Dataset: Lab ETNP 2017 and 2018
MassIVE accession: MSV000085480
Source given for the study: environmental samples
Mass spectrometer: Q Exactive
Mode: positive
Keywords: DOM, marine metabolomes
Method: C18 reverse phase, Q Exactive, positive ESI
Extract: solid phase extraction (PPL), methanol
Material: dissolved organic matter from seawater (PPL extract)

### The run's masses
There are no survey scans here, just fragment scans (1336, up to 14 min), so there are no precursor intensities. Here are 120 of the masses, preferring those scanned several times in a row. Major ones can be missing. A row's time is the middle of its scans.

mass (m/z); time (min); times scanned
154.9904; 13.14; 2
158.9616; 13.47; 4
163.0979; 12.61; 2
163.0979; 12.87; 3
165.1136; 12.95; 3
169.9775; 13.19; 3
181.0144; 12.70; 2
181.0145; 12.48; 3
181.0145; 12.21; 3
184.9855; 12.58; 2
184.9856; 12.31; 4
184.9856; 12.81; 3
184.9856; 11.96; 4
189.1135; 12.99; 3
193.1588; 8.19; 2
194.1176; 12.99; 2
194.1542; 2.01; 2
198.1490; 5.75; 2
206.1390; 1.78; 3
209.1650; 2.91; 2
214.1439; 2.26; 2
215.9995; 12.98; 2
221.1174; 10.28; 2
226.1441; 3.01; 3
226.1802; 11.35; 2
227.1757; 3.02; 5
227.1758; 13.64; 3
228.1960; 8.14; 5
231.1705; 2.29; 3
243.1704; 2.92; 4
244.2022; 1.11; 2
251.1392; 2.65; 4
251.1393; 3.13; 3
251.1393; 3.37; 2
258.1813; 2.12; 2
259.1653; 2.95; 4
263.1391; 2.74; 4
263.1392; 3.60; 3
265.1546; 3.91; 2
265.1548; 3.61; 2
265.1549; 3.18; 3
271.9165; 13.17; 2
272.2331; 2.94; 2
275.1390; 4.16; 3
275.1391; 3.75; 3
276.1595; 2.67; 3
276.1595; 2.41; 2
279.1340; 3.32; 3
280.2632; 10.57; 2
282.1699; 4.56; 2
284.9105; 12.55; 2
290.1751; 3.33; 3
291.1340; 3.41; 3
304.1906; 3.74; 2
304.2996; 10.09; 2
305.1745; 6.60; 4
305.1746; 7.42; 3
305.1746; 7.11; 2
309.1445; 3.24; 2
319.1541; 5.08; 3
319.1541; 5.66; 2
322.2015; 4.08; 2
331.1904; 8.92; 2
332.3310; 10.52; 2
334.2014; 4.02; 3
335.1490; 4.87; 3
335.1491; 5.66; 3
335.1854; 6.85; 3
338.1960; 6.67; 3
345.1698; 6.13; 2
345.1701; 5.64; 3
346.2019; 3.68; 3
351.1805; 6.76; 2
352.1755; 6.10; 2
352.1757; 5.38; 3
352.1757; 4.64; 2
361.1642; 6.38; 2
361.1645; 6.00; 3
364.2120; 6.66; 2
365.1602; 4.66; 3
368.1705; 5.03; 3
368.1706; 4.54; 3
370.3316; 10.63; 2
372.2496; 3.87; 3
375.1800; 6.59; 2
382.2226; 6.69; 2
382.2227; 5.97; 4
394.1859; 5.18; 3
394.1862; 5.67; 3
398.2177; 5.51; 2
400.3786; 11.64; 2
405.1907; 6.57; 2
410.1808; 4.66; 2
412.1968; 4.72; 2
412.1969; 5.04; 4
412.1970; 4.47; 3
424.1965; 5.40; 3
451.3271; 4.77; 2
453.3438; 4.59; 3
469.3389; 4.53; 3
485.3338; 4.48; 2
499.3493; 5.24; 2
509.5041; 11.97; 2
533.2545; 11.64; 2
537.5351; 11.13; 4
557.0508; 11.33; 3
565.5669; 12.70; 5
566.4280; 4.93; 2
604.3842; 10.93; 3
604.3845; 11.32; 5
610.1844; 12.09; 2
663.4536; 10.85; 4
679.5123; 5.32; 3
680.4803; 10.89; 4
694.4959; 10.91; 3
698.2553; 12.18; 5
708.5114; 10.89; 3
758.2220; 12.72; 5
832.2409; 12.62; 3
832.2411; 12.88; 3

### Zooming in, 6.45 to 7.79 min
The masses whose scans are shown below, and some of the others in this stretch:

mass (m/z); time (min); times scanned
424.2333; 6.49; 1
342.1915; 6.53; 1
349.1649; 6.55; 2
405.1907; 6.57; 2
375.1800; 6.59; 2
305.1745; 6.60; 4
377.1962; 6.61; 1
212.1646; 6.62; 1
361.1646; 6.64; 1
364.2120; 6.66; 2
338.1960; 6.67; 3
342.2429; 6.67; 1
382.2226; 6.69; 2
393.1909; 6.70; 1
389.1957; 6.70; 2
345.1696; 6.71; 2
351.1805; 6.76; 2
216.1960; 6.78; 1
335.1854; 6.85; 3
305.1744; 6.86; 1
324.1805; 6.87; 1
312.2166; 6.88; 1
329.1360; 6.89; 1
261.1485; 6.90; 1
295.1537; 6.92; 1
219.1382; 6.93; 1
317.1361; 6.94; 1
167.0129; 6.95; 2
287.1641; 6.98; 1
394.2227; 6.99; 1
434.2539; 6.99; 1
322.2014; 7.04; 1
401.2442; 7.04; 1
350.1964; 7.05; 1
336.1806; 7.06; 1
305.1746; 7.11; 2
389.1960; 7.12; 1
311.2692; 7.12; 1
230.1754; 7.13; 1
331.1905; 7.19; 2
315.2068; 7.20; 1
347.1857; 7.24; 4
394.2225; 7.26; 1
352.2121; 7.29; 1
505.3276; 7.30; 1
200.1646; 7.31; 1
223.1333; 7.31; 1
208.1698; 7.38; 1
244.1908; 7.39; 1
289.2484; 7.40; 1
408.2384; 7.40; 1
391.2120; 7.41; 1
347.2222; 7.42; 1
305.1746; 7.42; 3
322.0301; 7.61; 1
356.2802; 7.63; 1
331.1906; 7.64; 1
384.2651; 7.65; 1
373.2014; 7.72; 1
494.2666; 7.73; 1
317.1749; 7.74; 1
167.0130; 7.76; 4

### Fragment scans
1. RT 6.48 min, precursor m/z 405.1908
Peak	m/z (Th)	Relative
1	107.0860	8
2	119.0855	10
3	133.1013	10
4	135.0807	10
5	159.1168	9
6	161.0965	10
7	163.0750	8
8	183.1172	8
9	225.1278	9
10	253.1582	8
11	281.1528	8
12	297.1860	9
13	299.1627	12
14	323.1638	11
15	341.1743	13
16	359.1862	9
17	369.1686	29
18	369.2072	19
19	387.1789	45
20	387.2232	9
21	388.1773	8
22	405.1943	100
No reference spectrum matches. Formula: undetermined. Precursor loses H2O to 387.1789, 2 H2O to 369.1686, CH2O2 + H2O to 341.1743, C6H12O6 to 225.1278. Small ions: 159.1168 C12H15+, 135.0807 C9H11O+, 133.1013 C10H13+, 119.0855 C9H11+, 107.0860 C8H11+.

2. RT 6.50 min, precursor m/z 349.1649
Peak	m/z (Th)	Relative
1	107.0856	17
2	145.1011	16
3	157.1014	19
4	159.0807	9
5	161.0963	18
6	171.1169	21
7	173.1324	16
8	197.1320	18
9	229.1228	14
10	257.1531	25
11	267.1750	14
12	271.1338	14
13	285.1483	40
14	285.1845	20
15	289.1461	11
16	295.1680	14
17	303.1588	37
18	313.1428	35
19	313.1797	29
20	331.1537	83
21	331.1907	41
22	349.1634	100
Likely formula C19H24O6 ([M+H]+, ion C19H25O6+).
Annotated peaks:
m/z 107.0856 C8H11+
m/z 145.1011 C11H13+
m/z 157.1014 C12H13+
m/z 159.0807 C11H11O+
m/z 161.0963 C11H13O+
m/z 171.1169 C13H15+
m/z 173.1324 C13H17+
m/z 197.1320 C15H17+
m/z 229.1228 C15H17O2+
m/z 257.1531 C17H21O2+ (loss of C2H4O4)
m/z 271.1338 C17H19O3+ (loss of C2H6O3)
m/z 285.1483 C18H21O3+ (loss of CH2O2 + H2O)
m/z 303.1588 C18H23O4+ (loss of CH2O2)
m/z 313.1428 C19H21O4+ (loss of 2 H2O)
m/z 331.1537 C19H23O5+ (loss of H2O)
m/z 349.1634 precursor

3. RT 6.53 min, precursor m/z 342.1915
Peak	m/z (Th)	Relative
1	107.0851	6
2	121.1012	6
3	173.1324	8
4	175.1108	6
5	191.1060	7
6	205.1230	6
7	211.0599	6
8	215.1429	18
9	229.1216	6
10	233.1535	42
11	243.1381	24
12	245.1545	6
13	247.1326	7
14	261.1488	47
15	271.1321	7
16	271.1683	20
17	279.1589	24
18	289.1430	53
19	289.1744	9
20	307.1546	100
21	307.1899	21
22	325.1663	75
Likely formula C17H24O6 ([M+NH4]+, ion C17H28NO6+).
Annotated peaks:
m/z 107.0851 C8H11+
m/z 121.1012 C9H13+
m/z 173.1324 C13H17+
m/z 175.1108 C12H15O+
m/z 191.1060 C12H15O2+
m/z 205.1230 C13H17O2+
m/z 211.0599 C10H11O5+
m/z 215.1429 C15H19O+
m/z 229.1216 C15H17O2+
m/z 233.1535 C15H21O2+
m/z 243.1381 C16H19O2+
m/z 245.1545 C16H21O2+
m/z 247.1326 C15H19O3+
m/z 261.1488 C16H21O3+
m/z 271.1321 C17H19O3+
m/z 279.1589 C16H23O4+ (loss of CH5NO2)
m/z 289.1430 C17H21O4+ (loss of 2 H2O + NH3)
m/z 307.1546 C17H23O5+ (loss of H2O + NH3)

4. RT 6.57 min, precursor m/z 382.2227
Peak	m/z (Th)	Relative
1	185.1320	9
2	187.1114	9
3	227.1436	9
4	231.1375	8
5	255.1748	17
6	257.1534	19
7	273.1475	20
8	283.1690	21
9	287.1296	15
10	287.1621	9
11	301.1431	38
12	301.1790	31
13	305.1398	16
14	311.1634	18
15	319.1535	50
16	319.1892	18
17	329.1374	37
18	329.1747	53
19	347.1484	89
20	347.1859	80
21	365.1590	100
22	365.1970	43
Likely formula C20H28O6 ([M+NH4]+, ion C20H32NO6+).
Annotated peaks:
m/z 185.1320 C14H17+
m/z 187.1114 C13H15O+
m/z 231.1375 C15H19O2+
m/z 255.1748 C18H23O+
m/z 257.1534 C17H21O2+
m/z 273.1475 C17H21O3+
m/z 283.1690 C19H23O2+
m/z 301.1431 C18H21O4+
m/z 301.1790 C19H25O3+
m/z 311.1634 C20H23O3+
m/z 319.1535 C18H23O5+
m/z 319.1892 C19H27O4+ (loss of CH5NO2)
m/z 329.1747 C20H25O4+ (loss of 2 H2O + NH3)
m/z 347.1859 C20H27O5+ (loss of H2O + NH3)
m/z 365.1970 C20H29O6+ (loss of NH3)

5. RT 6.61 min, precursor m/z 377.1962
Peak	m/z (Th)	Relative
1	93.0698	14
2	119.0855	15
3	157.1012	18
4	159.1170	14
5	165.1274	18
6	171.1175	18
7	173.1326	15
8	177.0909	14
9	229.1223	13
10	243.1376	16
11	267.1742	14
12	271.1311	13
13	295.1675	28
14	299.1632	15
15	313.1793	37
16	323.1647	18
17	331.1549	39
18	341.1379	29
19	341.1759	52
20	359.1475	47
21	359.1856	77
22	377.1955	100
Likely formula C21H28O6 ([M+H]+, ion C21H29O6+).
Annotated peaks:
m/z 93.0698 C7H9+
m/z 119.0855 C9H11+
m/z 157.1012 C12H13+
m/z 159.1170 C12H15+
m/z 165.1274 C11H17O+
m/z 171.1175 C13H15+
m/z 173.1326 C13H17+
m/z 177.0909 C11H13O2+
m/z 229.1223 C15H17O2+
m/z 243.1376 C16H19O2+
m/z 267.1742 C19H23O+
m/z 299.1632 C19H23O3+ (loss of C2H6O3)
m/z 313.1793 C20H25O3+ (loss of CH2O2 + H2O)
m/z 323.1647 C21H23O3+ (loss of 3 H2O)
m/z 331.1549 C19H23O5+ (loss of C2H6O)
m/z 341.1759 C21H25O4+ (loss of 2 H2O)
m/z 359.1856 C21H27O5+ (loss of H2O)
m/z 377.1955 precursor
Structure candidates for C21H28O6 [M+H]+, most likely first:
picrasin B, COC1=C(C)C2CC(=O)OC3CC4C(C)CC(O)C(=O)C4(C)C(C1=O)C32C (0.06)
CC1OC(=O)C2=C1C1CC3OC34C(O)C(C(C)C)C(O)C3OC34C1(C)CC2 (0.04)
none of these (0.90)

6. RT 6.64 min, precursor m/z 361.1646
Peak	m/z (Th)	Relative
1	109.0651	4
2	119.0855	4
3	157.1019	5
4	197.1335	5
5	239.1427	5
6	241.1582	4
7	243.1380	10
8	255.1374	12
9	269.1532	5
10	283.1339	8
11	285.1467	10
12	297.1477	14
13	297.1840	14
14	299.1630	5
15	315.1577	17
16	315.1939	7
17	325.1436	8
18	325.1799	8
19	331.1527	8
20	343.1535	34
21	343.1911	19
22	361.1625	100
Likely formula C20H24O6 ([M+H]+, ion C20H25O6+).
Annotated peaks:
m/z 109.0651 C7H9O+
m/z 119.0855 C9H11+
m/z 157.1019 C12H13+
m/z 197.1335 C15H17+
m/z 239.1427 C17H19O+
m/z 241.1582 C17H21O+
m/z 243.1380 C16H19O2+
m/z 255.1374 C17H19O2+
m/z 269.1532 C18H21O2+ (loss of C2H4O4)
m/z 283.1339 C18H19O3+ (loss of C2H6O3)
m/z 297.1477 C19H21O3+ (loss of CH2O2 + H2O)
m/z 299.1630 C19H23O3+ (loss of CH2O3)
m/z 325.1436 C20H21O4+ (loss of 2 H2O)
m/z 331.1527 C19H23O5+ (loss of CH2O)
m/z 343.1535 C20H23O5+ (loss of H2O)
m/z 361.1625 precursor

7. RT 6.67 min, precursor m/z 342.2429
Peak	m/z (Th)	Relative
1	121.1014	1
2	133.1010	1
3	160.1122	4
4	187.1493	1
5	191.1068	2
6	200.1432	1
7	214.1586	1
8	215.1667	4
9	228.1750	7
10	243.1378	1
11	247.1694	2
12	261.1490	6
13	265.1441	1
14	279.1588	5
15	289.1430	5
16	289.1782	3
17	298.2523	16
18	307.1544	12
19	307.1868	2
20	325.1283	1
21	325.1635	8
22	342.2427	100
Likely formula C22H31NO2 ([M+H]+, ion C22H32NO2+).

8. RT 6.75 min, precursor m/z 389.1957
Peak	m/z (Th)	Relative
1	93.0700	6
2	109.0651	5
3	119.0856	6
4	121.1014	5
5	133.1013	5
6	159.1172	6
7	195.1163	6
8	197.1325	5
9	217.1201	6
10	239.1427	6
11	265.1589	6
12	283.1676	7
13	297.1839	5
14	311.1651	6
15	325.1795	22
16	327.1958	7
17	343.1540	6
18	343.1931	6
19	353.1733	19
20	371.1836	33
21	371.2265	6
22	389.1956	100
Likely formula C22H28O6 ([M+H]+, ion C22H29O6+).
Annotated peaks:
m/z 93.0700 C7H9+
m/z 109.0651 C7H9O+
m/z 119.0856 C9H11+
m/z 121.1014 C9H13+
m/z 133.1013 C10H13+
m/z 159.1172 C12H15+
m/z 195.1163 C15H15+
m/z 197.1325 C15H17+
m/z 239.1427 C17H19O+
m/z 265.1589 C19H21O+
m/z 297.1839 C20H25O2+ (loss of C2H4O4)
m/z 311.1651 C20H23O3+ (loss of C2H6O3)
m/z 325.1795 C21H25O3+ (loss of CH2O2 + H2O)
m/z 327.1958 C21H27O3+ (loss of CH2O3)
m/z 343.1540 C20H23O5+ (loss of C2H6O)
m/z 353.1733 C22H25O4+ (loss of 2 H2O)
m/z 389.1956 precursor
Structure candidates for C22H28O6 [M+H]+, most likely first:
CC12CCC(=O)C=C1CCC1C2C(=O)CC2(C)C1CCC21OC(=O)C(O)C1O (0.06)
COC1=CC(C)C2CC3OC(=O)C=C4C(C)C5OCOC5C(C43C)C2(C)C1=O (0.04)
none of these (0.90)

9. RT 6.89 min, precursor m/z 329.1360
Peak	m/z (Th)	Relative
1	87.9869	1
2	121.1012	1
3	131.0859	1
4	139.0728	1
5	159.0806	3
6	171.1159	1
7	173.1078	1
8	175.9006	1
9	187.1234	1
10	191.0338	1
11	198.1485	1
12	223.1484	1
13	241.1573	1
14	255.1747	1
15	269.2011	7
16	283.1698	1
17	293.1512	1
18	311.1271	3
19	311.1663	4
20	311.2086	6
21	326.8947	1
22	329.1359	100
Best ion formula, uncertain: C17H22NaO5+. A better scan would help confirm this.

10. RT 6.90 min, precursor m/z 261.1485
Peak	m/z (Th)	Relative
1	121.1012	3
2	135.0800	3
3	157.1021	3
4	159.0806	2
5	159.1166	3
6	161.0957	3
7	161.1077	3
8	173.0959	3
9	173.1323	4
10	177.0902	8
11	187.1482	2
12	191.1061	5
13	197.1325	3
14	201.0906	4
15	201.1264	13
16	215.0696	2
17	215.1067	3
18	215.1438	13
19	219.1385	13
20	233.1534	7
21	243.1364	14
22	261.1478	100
Composition C16H21O3+; not identified further.
Annotated peaks:
m/z 121.1012 C9H13+
m/z 135.0800 C9H11O+
m/z 157.1021 C12H13+
m/z 159.0806 C11H11O+
m/z 159.1166 C12H15+
m/z 161.0957 C11H13O+
m/z 173.0959 C12H13O+ (loss of C4H8O2)
m/z 173.1323 C13H17+ (loss of C3H4O3)
m/z 177.0902 C11H13O2+ (loss of C5H8O)
m/z 187.1482 C14H19+ (loss of C2H2O3)
m/z 191.1061 C12H15O2+ (loss of C4H6O)
m/z 197.1325 C15H17+ (loss of CH2O2 + H2O)
m/z 201.0906 C13H13O2+ (loss of C3H8O)
m/z 201.1264 C14H17O+ (loss of C2H4O2)
m/z 215.1067 C14H15O2+ (loss of C2H6O)
m/z 215.1438 C15H19O+ (loss of CH2O2)
m/z 219.1385 C14H19O2+ (loss of C2H2O)
m/z 233.1534 C15H21O2+ (loss of CO)
m/z 261.1478 precursor

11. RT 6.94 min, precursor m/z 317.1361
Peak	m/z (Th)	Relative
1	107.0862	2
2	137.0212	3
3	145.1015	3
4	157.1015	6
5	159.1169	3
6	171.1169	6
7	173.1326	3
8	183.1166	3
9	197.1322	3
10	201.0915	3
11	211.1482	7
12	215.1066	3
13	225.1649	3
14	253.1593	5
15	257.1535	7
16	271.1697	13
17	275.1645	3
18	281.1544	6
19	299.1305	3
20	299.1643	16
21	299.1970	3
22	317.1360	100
Best ion formula, uncertain: C16H22NaO5+.

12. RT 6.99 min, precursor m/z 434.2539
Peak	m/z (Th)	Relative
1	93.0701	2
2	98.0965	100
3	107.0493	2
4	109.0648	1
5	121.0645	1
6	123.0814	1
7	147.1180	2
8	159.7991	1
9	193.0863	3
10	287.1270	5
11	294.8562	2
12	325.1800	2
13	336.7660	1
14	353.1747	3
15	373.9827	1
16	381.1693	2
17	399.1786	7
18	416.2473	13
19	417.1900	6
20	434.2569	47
Likely formula C24H35NO6 ([M+H]+, ion C24H36NO6+).
Annotated peaks:
m/z 98.0965 C6H12N+
m/z 287.1270 C17H19O4+
m/z 434.2569 precursor
Structure candidates for C24H35NO6 [M+H]+, most likely first:
CC1=CC2OC(=O)C(CN3CCCCC3)C2C(OC(=O)C(C)C)CC(C)(O)C=CC1=O (0.11)
none of these (0.89)

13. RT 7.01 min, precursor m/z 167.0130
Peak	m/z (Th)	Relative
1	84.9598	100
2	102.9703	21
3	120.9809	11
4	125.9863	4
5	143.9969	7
Reads as inorganic or metal-containing ion.

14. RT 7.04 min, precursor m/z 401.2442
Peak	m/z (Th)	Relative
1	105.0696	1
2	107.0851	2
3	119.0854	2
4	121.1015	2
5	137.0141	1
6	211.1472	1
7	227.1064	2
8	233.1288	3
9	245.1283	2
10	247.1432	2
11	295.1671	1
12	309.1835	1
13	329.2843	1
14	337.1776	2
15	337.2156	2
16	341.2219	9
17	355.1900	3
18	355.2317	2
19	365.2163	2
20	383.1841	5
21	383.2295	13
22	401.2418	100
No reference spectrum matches. Formula: undetermined. Precursor loses C2H4O2 to 341.2219. Small ions: 121.1015 C9H13+, 119.0854 C9H11+, 107.0851 C8H11+, 105.0696 C8H9+.

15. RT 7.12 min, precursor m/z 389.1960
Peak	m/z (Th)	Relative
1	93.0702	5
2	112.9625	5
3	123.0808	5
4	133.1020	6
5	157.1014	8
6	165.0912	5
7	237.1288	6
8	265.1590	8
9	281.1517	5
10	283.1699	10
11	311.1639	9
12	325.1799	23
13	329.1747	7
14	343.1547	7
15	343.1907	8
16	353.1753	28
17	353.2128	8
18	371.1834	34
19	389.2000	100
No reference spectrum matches. Formula: undetermined. Precursor loses 2 H2O to 353.1753, CH2O2 to 343.1907, C2H4O2 to 329.1747, CH2O2 + H2O to 325.1799. Small ions: 157.1014 C12H13+, 123.0808 C8H11O+, 93.0702 C7H9+.

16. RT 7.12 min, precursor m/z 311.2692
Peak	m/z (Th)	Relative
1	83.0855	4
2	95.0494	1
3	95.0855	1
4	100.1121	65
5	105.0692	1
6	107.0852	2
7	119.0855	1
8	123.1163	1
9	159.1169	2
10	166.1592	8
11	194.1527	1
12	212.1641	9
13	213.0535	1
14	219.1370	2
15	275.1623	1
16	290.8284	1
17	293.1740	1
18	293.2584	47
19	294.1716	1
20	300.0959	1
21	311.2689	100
Tentatively 1,8-diazacycloicosane-9,20-dione, O=C1CCCCCCCCCCC(=O)NCCCCCCN1 (C18H34N2O2, [M+H]+).
Annotated peaks:
m/z 83.0855 C6H11+
m/z 100.1121 C6H14N+
m/z 166.1592 C11H20N+
m/z 212.1641 C12H22NO2+ (loss of C6H13N)
m/z 293.2584 C18H33N2O+ (loss of H2O)
m/z 311.2689 precursor
Structure candidates for C18H34N2O2 [M+H]+, most likely first:
1,8-diazacycloicosane-9,20-dione, O=C1CCCCCCCCCCC(=O)NCCCCCCN1 (0.52)
none of these (0.48)

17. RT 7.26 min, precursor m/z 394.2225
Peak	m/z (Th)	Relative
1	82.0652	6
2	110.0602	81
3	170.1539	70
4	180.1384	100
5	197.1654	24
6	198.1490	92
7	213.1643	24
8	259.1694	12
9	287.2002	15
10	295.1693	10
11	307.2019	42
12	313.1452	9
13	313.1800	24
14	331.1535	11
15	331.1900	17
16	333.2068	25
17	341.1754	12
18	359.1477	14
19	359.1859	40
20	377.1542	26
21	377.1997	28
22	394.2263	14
Best ion formula, uncertain: C21H32NO6+.
Annotated peaks:
m/z 170.1539 C10H20NO+
m/z 180.1384 C11H18NO+
m/z 198.1490 C11H20NO2+
m/z 213.1643 C16H21+
m/z 259.1694 C17H23O2+
m/z 287.2002 C19H27O2+
m/z 295.1693 C20H23O2+
m/z 313.1800 C20H25O3+
m/z 331.1535 C19H23O5+
m/z 331.1900 C20H27O4+ (loss of CH5NO2)
m/z 333.2068 C20H29O4+ (loss of CH3NO2)
m/z 341.1754 C21H25O4+ (loss of 2 H2O + NH3)
m/z 359.1859 C21H27O5+ (loss of H2O + NH3)
m/z 394.2263 precursor

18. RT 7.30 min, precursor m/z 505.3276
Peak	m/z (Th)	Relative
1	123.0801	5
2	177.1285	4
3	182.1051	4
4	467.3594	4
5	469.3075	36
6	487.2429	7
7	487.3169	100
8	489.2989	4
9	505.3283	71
Composition C28H45N2O6+; not identified further. A better scan would help confirm this.
Annotated peaks:
m/z 123.0801 C8H11O+
m/z 469.3075 C28H41N2O4+ (loss of 2 H2O)
m/z 487.3169 C28H43N2O5+ (loss of H2O)
m/z 505.3283 precursor

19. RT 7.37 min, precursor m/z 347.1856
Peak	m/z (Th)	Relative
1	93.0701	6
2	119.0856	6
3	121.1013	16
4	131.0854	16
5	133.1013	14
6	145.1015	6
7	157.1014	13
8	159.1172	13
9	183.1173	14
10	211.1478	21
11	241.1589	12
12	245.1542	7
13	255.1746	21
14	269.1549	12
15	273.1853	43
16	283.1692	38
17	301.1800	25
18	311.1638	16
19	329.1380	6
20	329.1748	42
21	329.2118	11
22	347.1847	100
Composition C20H27O5+; not identified further. A better scan would help confirm this.
Annotated peaks:
m/z 93.0701 C7H9+
m/z 119.0856 C9H11+
m/z 121.1013 C9H13+
m/z 131.0854 C10H11+
m/z 133.1013 C10H13+
m/z 145.1015 C11H13+
m/z 157.1014 C12H13+
m/z 159.1172 C12H15+
m/z 183.1173 C14H15+
m/z 211.1478 C16H19+
m/z 241.1589 C17H21O+
m/z 245.1542 C16H21O2+
m/z 255.1746 C18H23O+ (loss of C2H4O4)
m/z 273.1853 C18H25O2+ (loss of C2H2O3)
m/z 283.1692 C19H23O2+ (loss of CH2O2 + H2O)
m/z 301.1800 C19H25O3+ (loss of CH2O2)
m/z 311.1638 C20H23O3+ (loss of 2 H2O)
m/z 329.1748 C20H25O4+ (loss of H2O)
m/z 347.1847 precursor

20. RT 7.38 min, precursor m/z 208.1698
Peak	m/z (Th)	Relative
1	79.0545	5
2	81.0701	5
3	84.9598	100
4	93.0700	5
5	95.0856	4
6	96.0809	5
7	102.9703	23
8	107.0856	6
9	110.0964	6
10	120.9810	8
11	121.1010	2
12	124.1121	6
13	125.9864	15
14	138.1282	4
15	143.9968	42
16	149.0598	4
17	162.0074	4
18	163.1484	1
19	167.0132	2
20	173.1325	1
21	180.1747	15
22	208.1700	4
Composition C13H22NO+; not identified further. Another ion of the same compound would help confirm this. Some main peaks are unassigned, so the spectrum may be mixed.

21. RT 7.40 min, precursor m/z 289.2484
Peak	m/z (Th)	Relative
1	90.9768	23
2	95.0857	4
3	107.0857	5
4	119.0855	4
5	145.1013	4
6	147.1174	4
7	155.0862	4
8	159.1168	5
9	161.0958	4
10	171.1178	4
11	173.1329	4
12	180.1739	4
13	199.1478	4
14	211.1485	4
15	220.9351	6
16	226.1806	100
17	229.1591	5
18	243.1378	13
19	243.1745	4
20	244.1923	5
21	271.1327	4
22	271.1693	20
Best ion formula, uncertain: C15H33N2O3+. Another ion of the same compound would help confirm this.
Annotated peaks:
m/z 107.0857 C8H11+
m/z 226.1806 C13H24NO2+

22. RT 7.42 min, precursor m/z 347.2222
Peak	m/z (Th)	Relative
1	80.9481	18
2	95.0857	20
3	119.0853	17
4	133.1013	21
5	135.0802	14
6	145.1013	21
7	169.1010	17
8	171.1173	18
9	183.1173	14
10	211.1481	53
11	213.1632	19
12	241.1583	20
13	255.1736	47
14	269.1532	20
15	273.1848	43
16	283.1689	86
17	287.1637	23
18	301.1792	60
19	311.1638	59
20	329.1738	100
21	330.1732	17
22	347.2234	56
Likely formula C21H30O4 ([M+H]+, ion C21H31O4+).
Annotated peaks:
m/z 95.0857 C7H11+
m/z 119.0853 C9H11+
m/z 133.1013 C10H13+
m/z 135.0802 C9H11O+
m/z 145.1013 C11H13+
m/z 169.1010 C13H13+
m/z 171.1173 C13H15+
m/z 183.1173 C14H15+
m/z 211.1481 C16H19+
m/z 213.1632 C16H21+
m/z 241.1583 C17H21O+
m/z 255.1736 C18H23O+ (loss of C3H8O3)
m/z 269.1532 C18H21O2+
m/z 273.1848 C18H25O2+ (loss of C3H6O2)
m/z 283.1689 C19H23O2+
m/z 287.1637 C18H23O3+ (loss of C3H8O)
m/z 301.1792 C19H25O3+ (loss of C2H6O)
m/z 347.2234 precursor

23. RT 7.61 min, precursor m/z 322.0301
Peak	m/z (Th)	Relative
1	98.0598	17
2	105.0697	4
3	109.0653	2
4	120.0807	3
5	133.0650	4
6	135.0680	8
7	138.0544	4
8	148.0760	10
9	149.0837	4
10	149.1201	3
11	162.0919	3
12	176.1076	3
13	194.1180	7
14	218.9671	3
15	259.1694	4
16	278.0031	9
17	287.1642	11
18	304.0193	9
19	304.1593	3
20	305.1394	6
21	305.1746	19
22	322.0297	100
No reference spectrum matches. Formula: undetermined. Precursor loses H2O to 304.0193. Small ions: 120.0807 C8H10N+, 109.0653 C7H9O+, 105.0697 C8H9+, 98.0598 C5H8NO+. Commonly read as 120.0807 (phenylalanine immonium), though other structures fit.

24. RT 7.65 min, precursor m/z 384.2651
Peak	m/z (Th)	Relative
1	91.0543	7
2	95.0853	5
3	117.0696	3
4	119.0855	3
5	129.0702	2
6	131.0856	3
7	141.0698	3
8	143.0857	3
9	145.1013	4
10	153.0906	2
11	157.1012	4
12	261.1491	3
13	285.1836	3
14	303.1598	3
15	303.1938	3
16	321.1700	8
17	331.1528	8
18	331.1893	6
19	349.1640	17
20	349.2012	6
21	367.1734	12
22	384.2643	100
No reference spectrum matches. Formula: undetermined. Small ions: 157.1012 C12H13+, 145.1013 C11H13+, 143.0857 C11H11+, 141.0698 C11H9+, 131.0856 C10H11+, 129.0702 C10H9+, 119.0855 C9H11+, 117.0696 C9H9+, 95.0853 C7H11+, 91.0543 C7H7+. Commonly read as 91.0543 (benzyl or tropylium), though other structures fit.

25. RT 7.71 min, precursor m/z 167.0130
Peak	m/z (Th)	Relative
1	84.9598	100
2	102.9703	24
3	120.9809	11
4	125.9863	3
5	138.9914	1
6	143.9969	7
Reads as inorganic or metal-containing ion.

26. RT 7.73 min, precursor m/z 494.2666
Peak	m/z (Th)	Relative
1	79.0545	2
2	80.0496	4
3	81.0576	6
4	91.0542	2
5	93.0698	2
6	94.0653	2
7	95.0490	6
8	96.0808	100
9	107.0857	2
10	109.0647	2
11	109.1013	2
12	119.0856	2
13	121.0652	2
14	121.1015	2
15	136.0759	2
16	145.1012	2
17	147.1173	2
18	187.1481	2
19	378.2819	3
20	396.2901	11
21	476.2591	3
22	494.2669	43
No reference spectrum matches. Formula candidates: C26H41NO6P+, score 0.88. Top candidate: [M+H]+ of C26H40NO6P. Under C26H41NO6P+: assigned product ions: 396.2901 C26H38NO2+, 96.0808 C6H10N+, 95.0490 C6H7O+. Precursor loses H3PO4 to 396.2901.

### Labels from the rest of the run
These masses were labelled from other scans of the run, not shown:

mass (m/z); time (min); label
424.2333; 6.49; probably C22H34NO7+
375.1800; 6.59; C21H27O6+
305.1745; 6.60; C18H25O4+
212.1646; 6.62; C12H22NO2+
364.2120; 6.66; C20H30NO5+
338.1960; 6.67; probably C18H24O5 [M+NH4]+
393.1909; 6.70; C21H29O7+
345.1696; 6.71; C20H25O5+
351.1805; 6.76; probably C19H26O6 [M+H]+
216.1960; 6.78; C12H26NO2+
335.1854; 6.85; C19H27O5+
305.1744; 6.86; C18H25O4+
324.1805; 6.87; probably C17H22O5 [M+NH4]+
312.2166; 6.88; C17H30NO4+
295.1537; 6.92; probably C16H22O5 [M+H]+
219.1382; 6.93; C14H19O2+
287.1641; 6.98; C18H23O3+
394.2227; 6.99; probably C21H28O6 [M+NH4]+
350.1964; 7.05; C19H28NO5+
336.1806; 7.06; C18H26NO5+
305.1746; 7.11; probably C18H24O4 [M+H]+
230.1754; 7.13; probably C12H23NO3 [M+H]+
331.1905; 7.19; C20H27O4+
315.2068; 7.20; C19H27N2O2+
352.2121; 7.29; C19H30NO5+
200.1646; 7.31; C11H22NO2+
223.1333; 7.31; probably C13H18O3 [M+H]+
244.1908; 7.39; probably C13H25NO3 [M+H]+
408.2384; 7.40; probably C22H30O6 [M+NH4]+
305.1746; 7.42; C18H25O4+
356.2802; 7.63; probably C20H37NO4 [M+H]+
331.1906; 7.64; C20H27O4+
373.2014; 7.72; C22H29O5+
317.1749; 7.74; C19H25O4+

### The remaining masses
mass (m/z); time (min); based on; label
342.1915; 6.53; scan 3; probably C17H24O6 [M+NH4]+
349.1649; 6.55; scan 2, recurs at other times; probably C19H24O6 [M+H]+ (perhaps background, or a peak's tail)
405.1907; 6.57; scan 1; not assigned
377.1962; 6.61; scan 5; probably C21H28O6 [M+H]+
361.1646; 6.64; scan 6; probably C20H24O6 [M+H]+
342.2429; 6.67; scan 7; probably C22H31NO2 [M+H]+
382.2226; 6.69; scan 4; probably C20H28O6 [M+NH4]+
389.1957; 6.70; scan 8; probably C22H28O6 [M+H]+
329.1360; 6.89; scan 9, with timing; probably [M+Na]+ of the molecule that gives 324.1805 (C17H22O5)
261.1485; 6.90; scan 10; C16H21O3+
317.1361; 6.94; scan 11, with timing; probably [M+Na]+ of the molecule that gives 295.1537 (C16H22O5)
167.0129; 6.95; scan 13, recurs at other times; probably an inorganic or metal-containing ion (perhaps background, or a peak's tail)
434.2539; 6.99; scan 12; probably C24H35NO6 [M+H]+
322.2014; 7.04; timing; probably [M+NH4]+ of the molecule that gives 305.1746 (C18H24O4)
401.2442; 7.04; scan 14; not assigned
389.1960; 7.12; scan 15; not assigned
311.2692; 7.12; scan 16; tentatively 1,8-diazacycloicosane-9,20-dione, C18H34N2O2 [M+H]+, usually a lab contaminant
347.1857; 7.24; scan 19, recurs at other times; probably C20H27O5+ (perhaps background, or a peak's tail)
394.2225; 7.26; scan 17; tentatively C21H32NO6+
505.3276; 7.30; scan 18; probably C28H45N2O6+
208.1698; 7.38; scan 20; probably C13H22NO+ (the spectrum may be mixed)
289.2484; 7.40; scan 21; tentatively C15H33N2O3+
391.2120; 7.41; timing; probably [M+H]+ of the molecule that gives 408.2384 (C22H30O6)
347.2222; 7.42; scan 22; probably C21H30O4 [M+H]+
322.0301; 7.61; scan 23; not assigned
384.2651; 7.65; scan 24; not assigned
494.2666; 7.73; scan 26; not assigned
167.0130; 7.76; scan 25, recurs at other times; probably an inorganic or metal-containing ion (perhaps background, or a peak's tail)

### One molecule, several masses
- At 6.87 min, 2 masses probably come from one molecule, C17H22O5: 324.1805 [M+NH4]+ and 329.1360 [M+Na]+.
- At 6.92 min, 2 masses probably come from one molecule, C16H22O5: 295.1537 [M+H]+ and 317.1361 [M+Na]+.
- At 7.11 min, 2 masses probably come from one molecule, C18H24O4: 305.1746 [M+H]+ and 322.2014 [M+NH4]+.
- At 7.40 min, 2 masses probably come from one molecule, C22H30O6: 408.2384 [M+NH4]+ and 391.2120 [M+H]+.